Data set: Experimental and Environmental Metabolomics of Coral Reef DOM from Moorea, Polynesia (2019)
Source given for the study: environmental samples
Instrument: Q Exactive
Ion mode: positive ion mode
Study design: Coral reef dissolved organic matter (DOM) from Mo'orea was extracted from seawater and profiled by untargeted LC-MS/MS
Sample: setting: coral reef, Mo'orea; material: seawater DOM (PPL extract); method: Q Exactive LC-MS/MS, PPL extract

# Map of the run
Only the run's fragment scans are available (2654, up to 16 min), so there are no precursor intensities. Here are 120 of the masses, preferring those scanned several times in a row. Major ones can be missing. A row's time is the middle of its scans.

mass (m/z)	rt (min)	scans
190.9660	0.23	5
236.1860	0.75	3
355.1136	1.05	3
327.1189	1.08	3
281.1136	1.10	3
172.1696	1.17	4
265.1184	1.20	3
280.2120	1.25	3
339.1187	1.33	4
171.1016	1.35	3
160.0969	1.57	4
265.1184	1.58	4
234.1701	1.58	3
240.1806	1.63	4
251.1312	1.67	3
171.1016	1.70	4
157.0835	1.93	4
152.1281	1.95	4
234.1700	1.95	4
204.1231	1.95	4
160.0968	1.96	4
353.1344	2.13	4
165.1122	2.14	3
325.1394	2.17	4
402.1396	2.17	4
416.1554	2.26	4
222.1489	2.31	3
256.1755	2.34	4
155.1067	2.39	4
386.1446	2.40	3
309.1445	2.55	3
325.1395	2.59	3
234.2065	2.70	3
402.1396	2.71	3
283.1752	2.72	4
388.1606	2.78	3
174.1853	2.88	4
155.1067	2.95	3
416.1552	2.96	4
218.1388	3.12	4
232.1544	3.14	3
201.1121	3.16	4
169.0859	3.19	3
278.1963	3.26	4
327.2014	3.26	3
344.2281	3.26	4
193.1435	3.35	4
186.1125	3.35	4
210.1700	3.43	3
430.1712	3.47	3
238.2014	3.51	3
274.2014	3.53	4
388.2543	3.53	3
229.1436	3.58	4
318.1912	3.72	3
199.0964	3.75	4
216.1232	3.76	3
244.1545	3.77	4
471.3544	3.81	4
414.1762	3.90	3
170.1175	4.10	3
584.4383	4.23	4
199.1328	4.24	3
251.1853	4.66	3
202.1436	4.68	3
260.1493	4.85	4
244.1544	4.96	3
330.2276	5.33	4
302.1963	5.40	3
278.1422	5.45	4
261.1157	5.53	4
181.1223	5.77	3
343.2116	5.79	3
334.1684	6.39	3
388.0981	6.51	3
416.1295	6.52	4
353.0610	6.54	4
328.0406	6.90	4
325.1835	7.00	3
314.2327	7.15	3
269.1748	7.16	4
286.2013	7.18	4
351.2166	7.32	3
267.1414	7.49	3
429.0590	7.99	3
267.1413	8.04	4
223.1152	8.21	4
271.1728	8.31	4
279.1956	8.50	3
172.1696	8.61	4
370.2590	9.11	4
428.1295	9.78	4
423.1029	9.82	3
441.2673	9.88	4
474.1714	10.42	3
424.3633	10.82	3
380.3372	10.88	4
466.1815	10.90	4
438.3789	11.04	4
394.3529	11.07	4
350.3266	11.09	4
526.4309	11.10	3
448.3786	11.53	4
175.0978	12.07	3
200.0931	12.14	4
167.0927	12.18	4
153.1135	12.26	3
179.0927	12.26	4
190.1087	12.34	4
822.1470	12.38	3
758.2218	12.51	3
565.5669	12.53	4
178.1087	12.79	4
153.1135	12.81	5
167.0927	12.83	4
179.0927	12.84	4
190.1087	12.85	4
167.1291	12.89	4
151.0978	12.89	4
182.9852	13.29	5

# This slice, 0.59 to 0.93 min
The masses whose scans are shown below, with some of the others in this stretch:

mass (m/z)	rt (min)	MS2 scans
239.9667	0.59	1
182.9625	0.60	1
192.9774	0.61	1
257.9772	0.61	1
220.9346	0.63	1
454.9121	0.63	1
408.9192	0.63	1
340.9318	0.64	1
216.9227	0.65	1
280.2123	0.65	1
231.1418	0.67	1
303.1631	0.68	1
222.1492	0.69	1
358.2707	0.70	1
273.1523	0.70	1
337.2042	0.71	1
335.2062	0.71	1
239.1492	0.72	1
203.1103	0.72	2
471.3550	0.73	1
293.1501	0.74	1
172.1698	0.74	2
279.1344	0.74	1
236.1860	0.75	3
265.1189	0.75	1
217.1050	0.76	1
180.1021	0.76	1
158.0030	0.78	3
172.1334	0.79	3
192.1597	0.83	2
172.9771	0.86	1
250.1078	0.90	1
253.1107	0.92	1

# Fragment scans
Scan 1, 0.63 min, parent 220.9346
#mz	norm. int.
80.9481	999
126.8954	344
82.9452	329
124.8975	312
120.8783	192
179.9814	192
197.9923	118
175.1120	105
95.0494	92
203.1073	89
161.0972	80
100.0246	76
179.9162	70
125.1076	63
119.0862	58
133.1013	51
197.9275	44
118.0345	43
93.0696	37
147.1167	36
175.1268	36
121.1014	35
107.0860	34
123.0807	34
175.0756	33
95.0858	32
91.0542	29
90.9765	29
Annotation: Likely inorganic or metal-containing ion.

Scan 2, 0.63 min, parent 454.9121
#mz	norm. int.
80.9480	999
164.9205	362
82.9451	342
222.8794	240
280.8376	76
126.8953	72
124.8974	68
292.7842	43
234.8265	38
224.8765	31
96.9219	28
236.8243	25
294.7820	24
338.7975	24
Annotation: Likely inorganic or metal-containing ion.

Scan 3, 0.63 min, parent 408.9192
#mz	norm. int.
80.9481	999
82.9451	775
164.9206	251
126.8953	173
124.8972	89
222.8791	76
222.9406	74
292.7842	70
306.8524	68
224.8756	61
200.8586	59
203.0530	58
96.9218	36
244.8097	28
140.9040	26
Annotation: Likely inorganic or metal-containing ion.

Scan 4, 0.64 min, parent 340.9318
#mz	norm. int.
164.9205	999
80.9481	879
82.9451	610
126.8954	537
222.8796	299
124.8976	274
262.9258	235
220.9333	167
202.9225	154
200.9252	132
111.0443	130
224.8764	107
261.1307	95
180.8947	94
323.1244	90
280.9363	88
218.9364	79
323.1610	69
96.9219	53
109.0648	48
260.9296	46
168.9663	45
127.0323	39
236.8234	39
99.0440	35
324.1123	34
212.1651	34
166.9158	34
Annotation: Likely inorganic or metal-containing ion.

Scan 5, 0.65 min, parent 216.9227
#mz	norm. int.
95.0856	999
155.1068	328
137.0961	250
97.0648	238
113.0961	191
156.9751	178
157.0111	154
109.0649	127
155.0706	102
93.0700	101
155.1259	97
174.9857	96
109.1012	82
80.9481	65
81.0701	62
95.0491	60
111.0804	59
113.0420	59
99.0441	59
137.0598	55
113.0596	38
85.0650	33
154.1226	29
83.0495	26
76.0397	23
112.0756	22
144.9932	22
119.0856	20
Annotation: Likely inorganic or metal-containing ion. This scan alone may not settle the call.

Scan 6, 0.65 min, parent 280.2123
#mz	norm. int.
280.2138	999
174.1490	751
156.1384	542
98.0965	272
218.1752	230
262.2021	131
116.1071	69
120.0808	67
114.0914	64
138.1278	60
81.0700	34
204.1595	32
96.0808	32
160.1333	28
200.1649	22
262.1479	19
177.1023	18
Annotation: Losses from the precursor: H2O to 262.2021. Formula candidates: C13H30NO5+ 0.88. Under C13H30NO5+: fragment formulas: 262.2021 C13H28NO4+, 218.1752 C11H24NO3+, 204.1595 C10H22NO3+, 174.1490 C9H20NO2+, 138.1278 C9H16N+, 120.0808 C8H10N+, 116.1071 C6H14NO+, 114.0914 C6H12NO+, 98.0965 C6H12N+, 96.0808 C6H10N+, 81.0700 C6H9+.

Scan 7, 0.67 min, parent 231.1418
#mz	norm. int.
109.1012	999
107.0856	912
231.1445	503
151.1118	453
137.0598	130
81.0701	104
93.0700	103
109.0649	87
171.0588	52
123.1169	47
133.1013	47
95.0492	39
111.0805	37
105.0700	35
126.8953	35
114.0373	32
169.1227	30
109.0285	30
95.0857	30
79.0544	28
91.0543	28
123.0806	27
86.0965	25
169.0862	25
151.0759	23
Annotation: Small ions: 109.1012 C8H13+, 81.0701 C6H9+. Formula candidates: C12H23O2S+ 0.37.

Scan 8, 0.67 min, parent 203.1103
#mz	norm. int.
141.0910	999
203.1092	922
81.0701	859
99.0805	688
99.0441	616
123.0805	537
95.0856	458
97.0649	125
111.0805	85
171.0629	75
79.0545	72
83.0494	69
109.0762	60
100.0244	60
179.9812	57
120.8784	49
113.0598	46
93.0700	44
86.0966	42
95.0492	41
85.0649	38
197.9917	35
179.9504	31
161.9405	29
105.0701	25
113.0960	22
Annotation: Best ion formula, uncertain: C10H19O2S+.
Peaks:
  79.0545 C6H7+
  81.0701 C6H9+ loss of C4H10O2S
  83.0494 C5H7O+ loss of C5H12OS
  93.0700 C7H9+
  95.0492 C6H7O+
  95.0856 C7H11+ loss of C3H8O2S
  97.0649 C6H9O+ loss of C4H10OS
  99.0441 C5H7O2+ loss of C5H12S
  99.0805 C6H11O+ loss of C4H8OS
  111.0805 C7H11O+ loss of C3H8OS
  113.0598 C6H9O2+ loss of C4H10S
  141.0910 C8H13O2+ loss of C2H6S
  203.1092 precursor

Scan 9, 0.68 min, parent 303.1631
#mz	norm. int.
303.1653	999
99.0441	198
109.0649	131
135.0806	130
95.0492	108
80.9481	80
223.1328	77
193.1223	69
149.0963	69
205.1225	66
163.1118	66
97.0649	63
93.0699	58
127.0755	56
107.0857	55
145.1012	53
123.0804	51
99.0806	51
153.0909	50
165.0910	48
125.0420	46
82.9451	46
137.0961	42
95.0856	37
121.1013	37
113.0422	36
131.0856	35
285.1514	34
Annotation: Small ions: 145.1012 C11H13+, 137.0961 C9H13O+, 131.0856 C10H11+, 127.0755 C7H11O2+, 109.0649 C7H9O+, 107.0857 C8H11+, 99.0806 C6H11O+, 99.0441 C5H7O2+, 97.0649 C6H9O+, 95.0856 C7H11+, 95.0492 C6H7O+, 93.0699 C7H9+.

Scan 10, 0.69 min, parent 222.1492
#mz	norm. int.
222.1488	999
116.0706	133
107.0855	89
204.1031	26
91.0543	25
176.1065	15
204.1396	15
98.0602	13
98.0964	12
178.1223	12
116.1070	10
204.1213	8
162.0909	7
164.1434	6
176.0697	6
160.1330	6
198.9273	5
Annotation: Best ion formula, uncertain: C13H20NO2+.
Peaks:
  91.0543 C7H7+ loss of C6H13NO2
  98.0602 C5H8NO+ loss of C8H12O
  98.0964 C6H12N+ loss of C7H8O2
  107.0855 C8H11+ loss of C5H9NO2
  116.0706 C5H10NO2+ loss of C8H10
  116.1070 C6H14NO+ loss of C7H6O
  162.0909 C10H12NO+ loss of C3H8O
  164.1434 C11H18N+ loss of C2H2O2
  176.1065 C11H14NO+ loss of C2H6O
  178.1223 C11H16NO+ loss of C2H4O
  222.1488 precursor

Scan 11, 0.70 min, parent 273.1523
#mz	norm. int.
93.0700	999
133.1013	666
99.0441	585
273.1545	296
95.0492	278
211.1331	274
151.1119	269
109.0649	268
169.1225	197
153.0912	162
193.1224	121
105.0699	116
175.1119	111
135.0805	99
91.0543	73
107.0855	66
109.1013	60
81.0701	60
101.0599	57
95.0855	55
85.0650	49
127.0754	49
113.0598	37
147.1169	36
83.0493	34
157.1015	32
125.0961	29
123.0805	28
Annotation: Best ion formula, uncertain: C14H25O3S+.
Peaks:
  81.0701 C6H9+ loss of C8H16O3S
  85.0650 C5H9O+ loss of C9H16O2S
  91.0543 C7H7+
  93.0700 C7H9+ loss of C7H16O3S
  95.0492 C6H7O+ loss of C8H18O2S
  95.0855 C7H11+ loss of C7H14O3S
  99.0441 C5H7O2+ loss of C9H18OS
  101.0599 C5H9O2+ loss of C9H16OS
  105.0699 C8H9+
  107.0855 C8H11+ loss of C6H14O3S
  109.0649 C7H9O+ loss of C7H16O2S
  109.1013 C8H13+ loss of C6H12O3S
  127.0754 C7H11O2+ loss of C7H14OS
  135.0805 C9H11O+
  151.1119 C10H15O+ loss of C4H10O2S
  153.0912 C9H13O2+ loss of C5H12OS
  169.1225 C10H17O2+ loss of C4H8OS
  175.1119 C12H15O+
  193.1224 C12H17O2+
  211.1331 C12H19O3+ loss of C2H6S
  273.1545 precursor

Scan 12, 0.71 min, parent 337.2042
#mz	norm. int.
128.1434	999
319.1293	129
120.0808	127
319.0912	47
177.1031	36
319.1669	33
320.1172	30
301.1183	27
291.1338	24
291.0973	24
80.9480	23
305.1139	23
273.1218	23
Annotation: Small ions: 128.1434 C8H18N+, 120.0808 C8H10N+.

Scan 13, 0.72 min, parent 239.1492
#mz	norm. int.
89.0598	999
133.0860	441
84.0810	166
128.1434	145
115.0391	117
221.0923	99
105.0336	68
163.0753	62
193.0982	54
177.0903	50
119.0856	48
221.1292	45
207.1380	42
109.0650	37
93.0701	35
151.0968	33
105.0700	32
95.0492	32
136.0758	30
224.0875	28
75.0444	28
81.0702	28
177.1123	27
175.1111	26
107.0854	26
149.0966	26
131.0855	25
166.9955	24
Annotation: Small ions: 128.1434 C8H18N+, 89.0598 C4H9O2+, 84.0810 C5H10N+.

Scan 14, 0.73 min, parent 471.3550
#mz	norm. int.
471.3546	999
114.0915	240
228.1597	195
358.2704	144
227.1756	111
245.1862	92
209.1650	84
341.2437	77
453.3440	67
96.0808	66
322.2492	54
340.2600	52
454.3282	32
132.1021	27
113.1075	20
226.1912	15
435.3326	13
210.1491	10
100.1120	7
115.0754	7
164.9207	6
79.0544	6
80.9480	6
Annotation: Tentatively NCCCCCC(=O)NCCCCCC(=O)NCCCCCC(=O)NCCCCCC(=O)O or a related isomer (C24H46N4O5, [M+H]+).
Peaks:
  96.0808 C6H10N+
  113.1075 C6H13N2+
  114.0915 C6H12NO+
  132.1021 C6H14NO2+
  209.1650 C12H21N2O+
  210.1491 C12H20NO2+
  226.1912 C12H24N3O+
  227.1756 C12H23N2O2+
  228.1597 C12H22NO3+
  245.1862 C12H25N2O3+
  322.2492 C18H32N3O2+ loss of C6H15NO3
  340.2600 C18H34N3O3+ loss of C6H13NO2
  341.2437 C18H33N2O4+ loss of C6H14N2O
  358.2704 C18H36N3O4+ loss of C6H11NO
  435.3326 C24H43N4O3+ loss of 2 H2O
  453.3440 C24H45N4O4+ loss of H2O
  454.3282 C24H44N3O5+ loss of NH3
  471.3546 precursor
Chance of each structure for C24H46N4O5 [M+H]+:
  NCCCCCC(=O)NCCCCCC(=O)NCCCCCC(=O)NCCCCCC(=O)O 0.45
  none of these 0.55

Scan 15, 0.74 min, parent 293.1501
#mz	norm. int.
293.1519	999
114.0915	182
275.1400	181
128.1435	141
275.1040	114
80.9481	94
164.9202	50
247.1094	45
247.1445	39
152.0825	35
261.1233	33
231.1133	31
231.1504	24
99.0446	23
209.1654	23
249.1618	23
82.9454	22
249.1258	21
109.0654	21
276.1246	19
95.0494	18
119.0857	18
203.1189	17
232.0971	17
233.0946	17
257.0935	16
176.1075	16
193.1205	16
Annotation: Losses from the precursor: H2O to 275.1400, CH4O to 261.1233, CH2O2 to 247.1445, C2H6O to 247.1094. Formula candidates: C15H21N2O4+ 0.91. Top candidate: [M+H]+ of C15H20N2O4. Under C15H21N2O4+: fragment formulas: 275.1400 C15H19N2O3+, 261.1233 C14H17N2O3+, 247.1445 C14H19N2O2+, 232.0971 C13H14NO3+, 231.1133 C13H15N2O2+, 209.1654 C12H21N2O+, 203.1189 C12H15N2O+, 176.1075 C11H14NO+, 119.0857 C9H11+, 114.0915 C6H12NO+, 109.0654 C7H9O+, 99.0446 C5H7O2+, 95.0494 C6H7O+.

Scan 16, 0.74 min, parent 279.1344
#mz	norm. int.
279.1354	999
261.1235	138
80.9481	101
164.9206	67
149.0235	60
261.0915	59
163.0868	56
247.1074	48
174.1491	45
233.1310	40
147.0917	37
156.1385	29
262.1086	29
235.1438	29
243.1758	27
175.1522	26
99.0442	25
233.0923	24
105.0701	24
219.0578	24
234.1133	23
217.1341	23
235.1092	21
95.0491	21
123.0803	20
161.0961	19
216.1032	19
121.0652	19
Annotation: Best ion formula, uncertain: C14H19N2O4+. This scan alone may not settle the call.
Peaks:
  95.0491 C6H7O+ loss of C8H12N2O3
  99.0442 C5H7O2+ loss of C9H12N2O2
  105.0701 C8H9+ loss of C6H10N2O4
  121.0652 C8H9O+ loss of C6H10N2O3
  147.0917 C9H11N2+ loss of C5H8O4
  149.0235 C8H5O3+ loss of C6H14N2O
  161.0961 C11H13O+ loss of C3H6N2O3
  163.0868 C9H11N2O+ loss of C5H8O3
  217.1341 C13H17N2O+ loss of CH2O3
  233.0923 C12H13N2O3+ loss of C2H6O
  234.1133 C13H16NO3+ loss of CH3NO
  235.1438 C13H19N2O2+ loss of CO2
  247.1074 C13H15N2O3+ loss of CH4O
  261.1235 C14H17N2O3+ loss of H2O
  279.1354 precursor

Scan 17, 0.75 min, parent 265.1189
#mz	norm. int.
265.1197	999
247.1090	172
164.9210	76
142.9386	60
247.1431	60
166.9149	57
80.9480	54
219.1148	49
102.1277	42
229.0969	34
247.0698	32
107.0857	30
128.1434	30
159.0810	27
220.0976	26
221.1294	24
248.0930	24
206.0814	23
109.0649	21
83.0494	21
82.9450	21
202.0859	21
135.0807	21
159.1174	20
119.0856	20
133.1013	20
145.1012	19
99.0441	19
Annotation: Composition C13H17N2O4+; not identified further. This scan alone may not settle the call.

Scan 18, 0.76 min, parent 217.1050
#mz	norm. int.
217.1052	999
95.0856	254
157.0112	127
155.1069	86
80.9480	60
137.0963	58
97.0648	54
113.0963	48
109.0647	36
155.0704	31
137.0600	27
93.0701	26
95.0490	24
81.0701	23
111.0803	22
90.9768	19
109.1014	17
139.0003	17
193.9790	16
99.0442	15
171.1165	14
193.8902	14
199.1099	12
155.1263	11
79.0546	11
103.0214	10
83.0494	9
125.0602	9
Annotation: Small ions: 171.1165 C13H15+, 111.0803 C7H11O+, 109.0647 C7H9O+, 95.0490 C6H7O+, 93.0701 C7H9+, 81.0701 C6H9+.

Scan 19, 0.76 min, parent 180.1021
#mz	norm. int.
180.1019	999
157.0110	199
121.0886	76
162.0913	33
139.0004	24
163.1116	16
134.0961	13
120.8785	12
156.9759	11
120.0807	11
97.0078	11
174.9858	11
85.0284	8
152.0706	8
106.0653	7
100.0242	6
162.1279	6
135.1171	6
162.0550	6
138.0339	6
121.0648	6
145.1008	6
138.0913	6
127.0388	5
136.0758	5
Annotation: Ion C10H14NO2+, likely [M+H]+ of C10H13NO2; structure open.

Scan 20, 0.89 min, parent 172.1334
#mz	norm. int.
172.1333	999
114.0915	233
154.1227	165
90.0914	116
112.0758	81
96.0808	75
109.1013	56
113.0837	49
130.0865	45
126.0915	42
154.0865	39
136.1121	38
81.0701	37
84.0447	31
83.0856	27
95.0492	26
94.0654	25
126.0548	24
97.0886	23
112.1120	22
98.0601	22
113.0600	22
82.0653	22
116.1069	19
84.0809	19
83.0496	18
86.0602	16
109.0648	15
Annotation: Composition C9H18NO2+; not identified further. This scan alone may not settle the call.
Peaks:
  81.0701 C6H9+ loss of C3H9NO2
  82.0653 C5H8N+ loss of C4H10O2
  83.0496 C5H7O+ loss of C4H11NO
  83.0856 C6H11+ loss of C3H7NO2
  84.0447 C4H6NO+ loss of C5H12O
  84.0809 C5H10N+ loss of C4H8O2
  86.0602 C4H8NO+ loss of C5H10O
  90.0914 C4H12NO+ loss of C5H6O
  94.0654 C6H8N+
  95.0492 C6H7O+
  96.0808 C6H10N+ loss of C3H8O2
  98.0601 C5H8NO+ loss of C4H10O
  109.0648 C7H9O+
  109.1013 C8H13+ loss of CH5NO2
  112.0758 C6H10NO+ loss of C3H8O
  112.1120 C7H14N+ loss of C2H4O2
  113.0600 C6H9O2+ loss of C3H9N
  114.0915 C6H12NO+ loss of C3H6O
  116.1069 C6H14NO+ loss of C3H4O
  126.0915 C7H12NO+ loss of C2H6O
  130.0865 C6H12NO2+ loss of C3H6
  136.1121 C9H14N+ loss of 2 H2O
  154.1227 C9H16NO+ loss of H2O
  172.1333 precursor

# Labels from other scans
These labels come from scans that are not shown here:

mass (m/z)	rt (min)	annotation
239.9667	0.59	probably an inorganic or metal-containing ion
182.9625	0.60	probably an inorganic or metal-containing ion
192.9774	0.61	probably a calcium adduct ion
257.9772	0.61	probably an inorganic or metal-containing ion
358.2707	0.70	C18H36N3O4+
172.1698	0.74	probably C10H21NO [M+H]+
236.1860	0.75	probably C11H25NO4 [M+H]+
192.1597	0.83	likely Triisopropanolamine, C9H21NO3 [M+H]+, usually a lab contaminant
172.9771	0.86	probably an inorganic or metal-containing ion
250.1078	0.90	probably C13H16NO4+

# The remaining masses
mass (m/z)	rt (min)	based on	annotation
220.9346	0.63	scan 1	probably an inorganic or metal-containing ion
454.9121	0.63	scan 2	probably an inorganic or metal-containing ion
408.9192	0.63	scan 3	probably an inorganic or metal-containing ion
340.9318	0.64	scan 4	probably an inorganic or metal-containing ion
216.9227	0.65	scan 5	probably an inorganic or metal-containing ion
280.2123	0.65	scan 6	unlabelled
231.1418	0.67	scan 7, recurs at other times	unlabelled (perhaps background, or a peak's tail)
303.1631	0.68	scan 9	unlabelled
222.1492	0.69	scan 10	tentatively C13H20NO2+
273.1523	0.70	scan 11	tentatively C14H25O3S+
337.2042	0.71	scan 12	unlabelled
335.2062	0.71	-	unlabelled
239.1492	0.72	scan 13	unlabelled
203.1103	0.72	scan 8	tentatively C10H19O2S+
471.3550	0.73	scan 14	tentatively NCCCCCC(=O)NCCCCCC(=O)NCCCCCC(=O)NCCCCCC(=O)O or an isomer, C24H46N4O5 [M+H]+, usually a lab contaminant
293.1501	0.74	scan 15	unlabelled
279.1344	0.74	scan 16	tentatively C14H19N2O4+
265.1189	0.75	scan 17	probably C13H17N2O4+
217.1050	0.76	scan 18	unlabelled
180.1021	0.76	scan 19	probably C10H13NO2 [M+H]+
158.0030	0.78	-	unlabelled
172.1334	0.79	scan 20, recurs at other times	probably C9H18NO2+ (perhaps background, or a peak's tail)
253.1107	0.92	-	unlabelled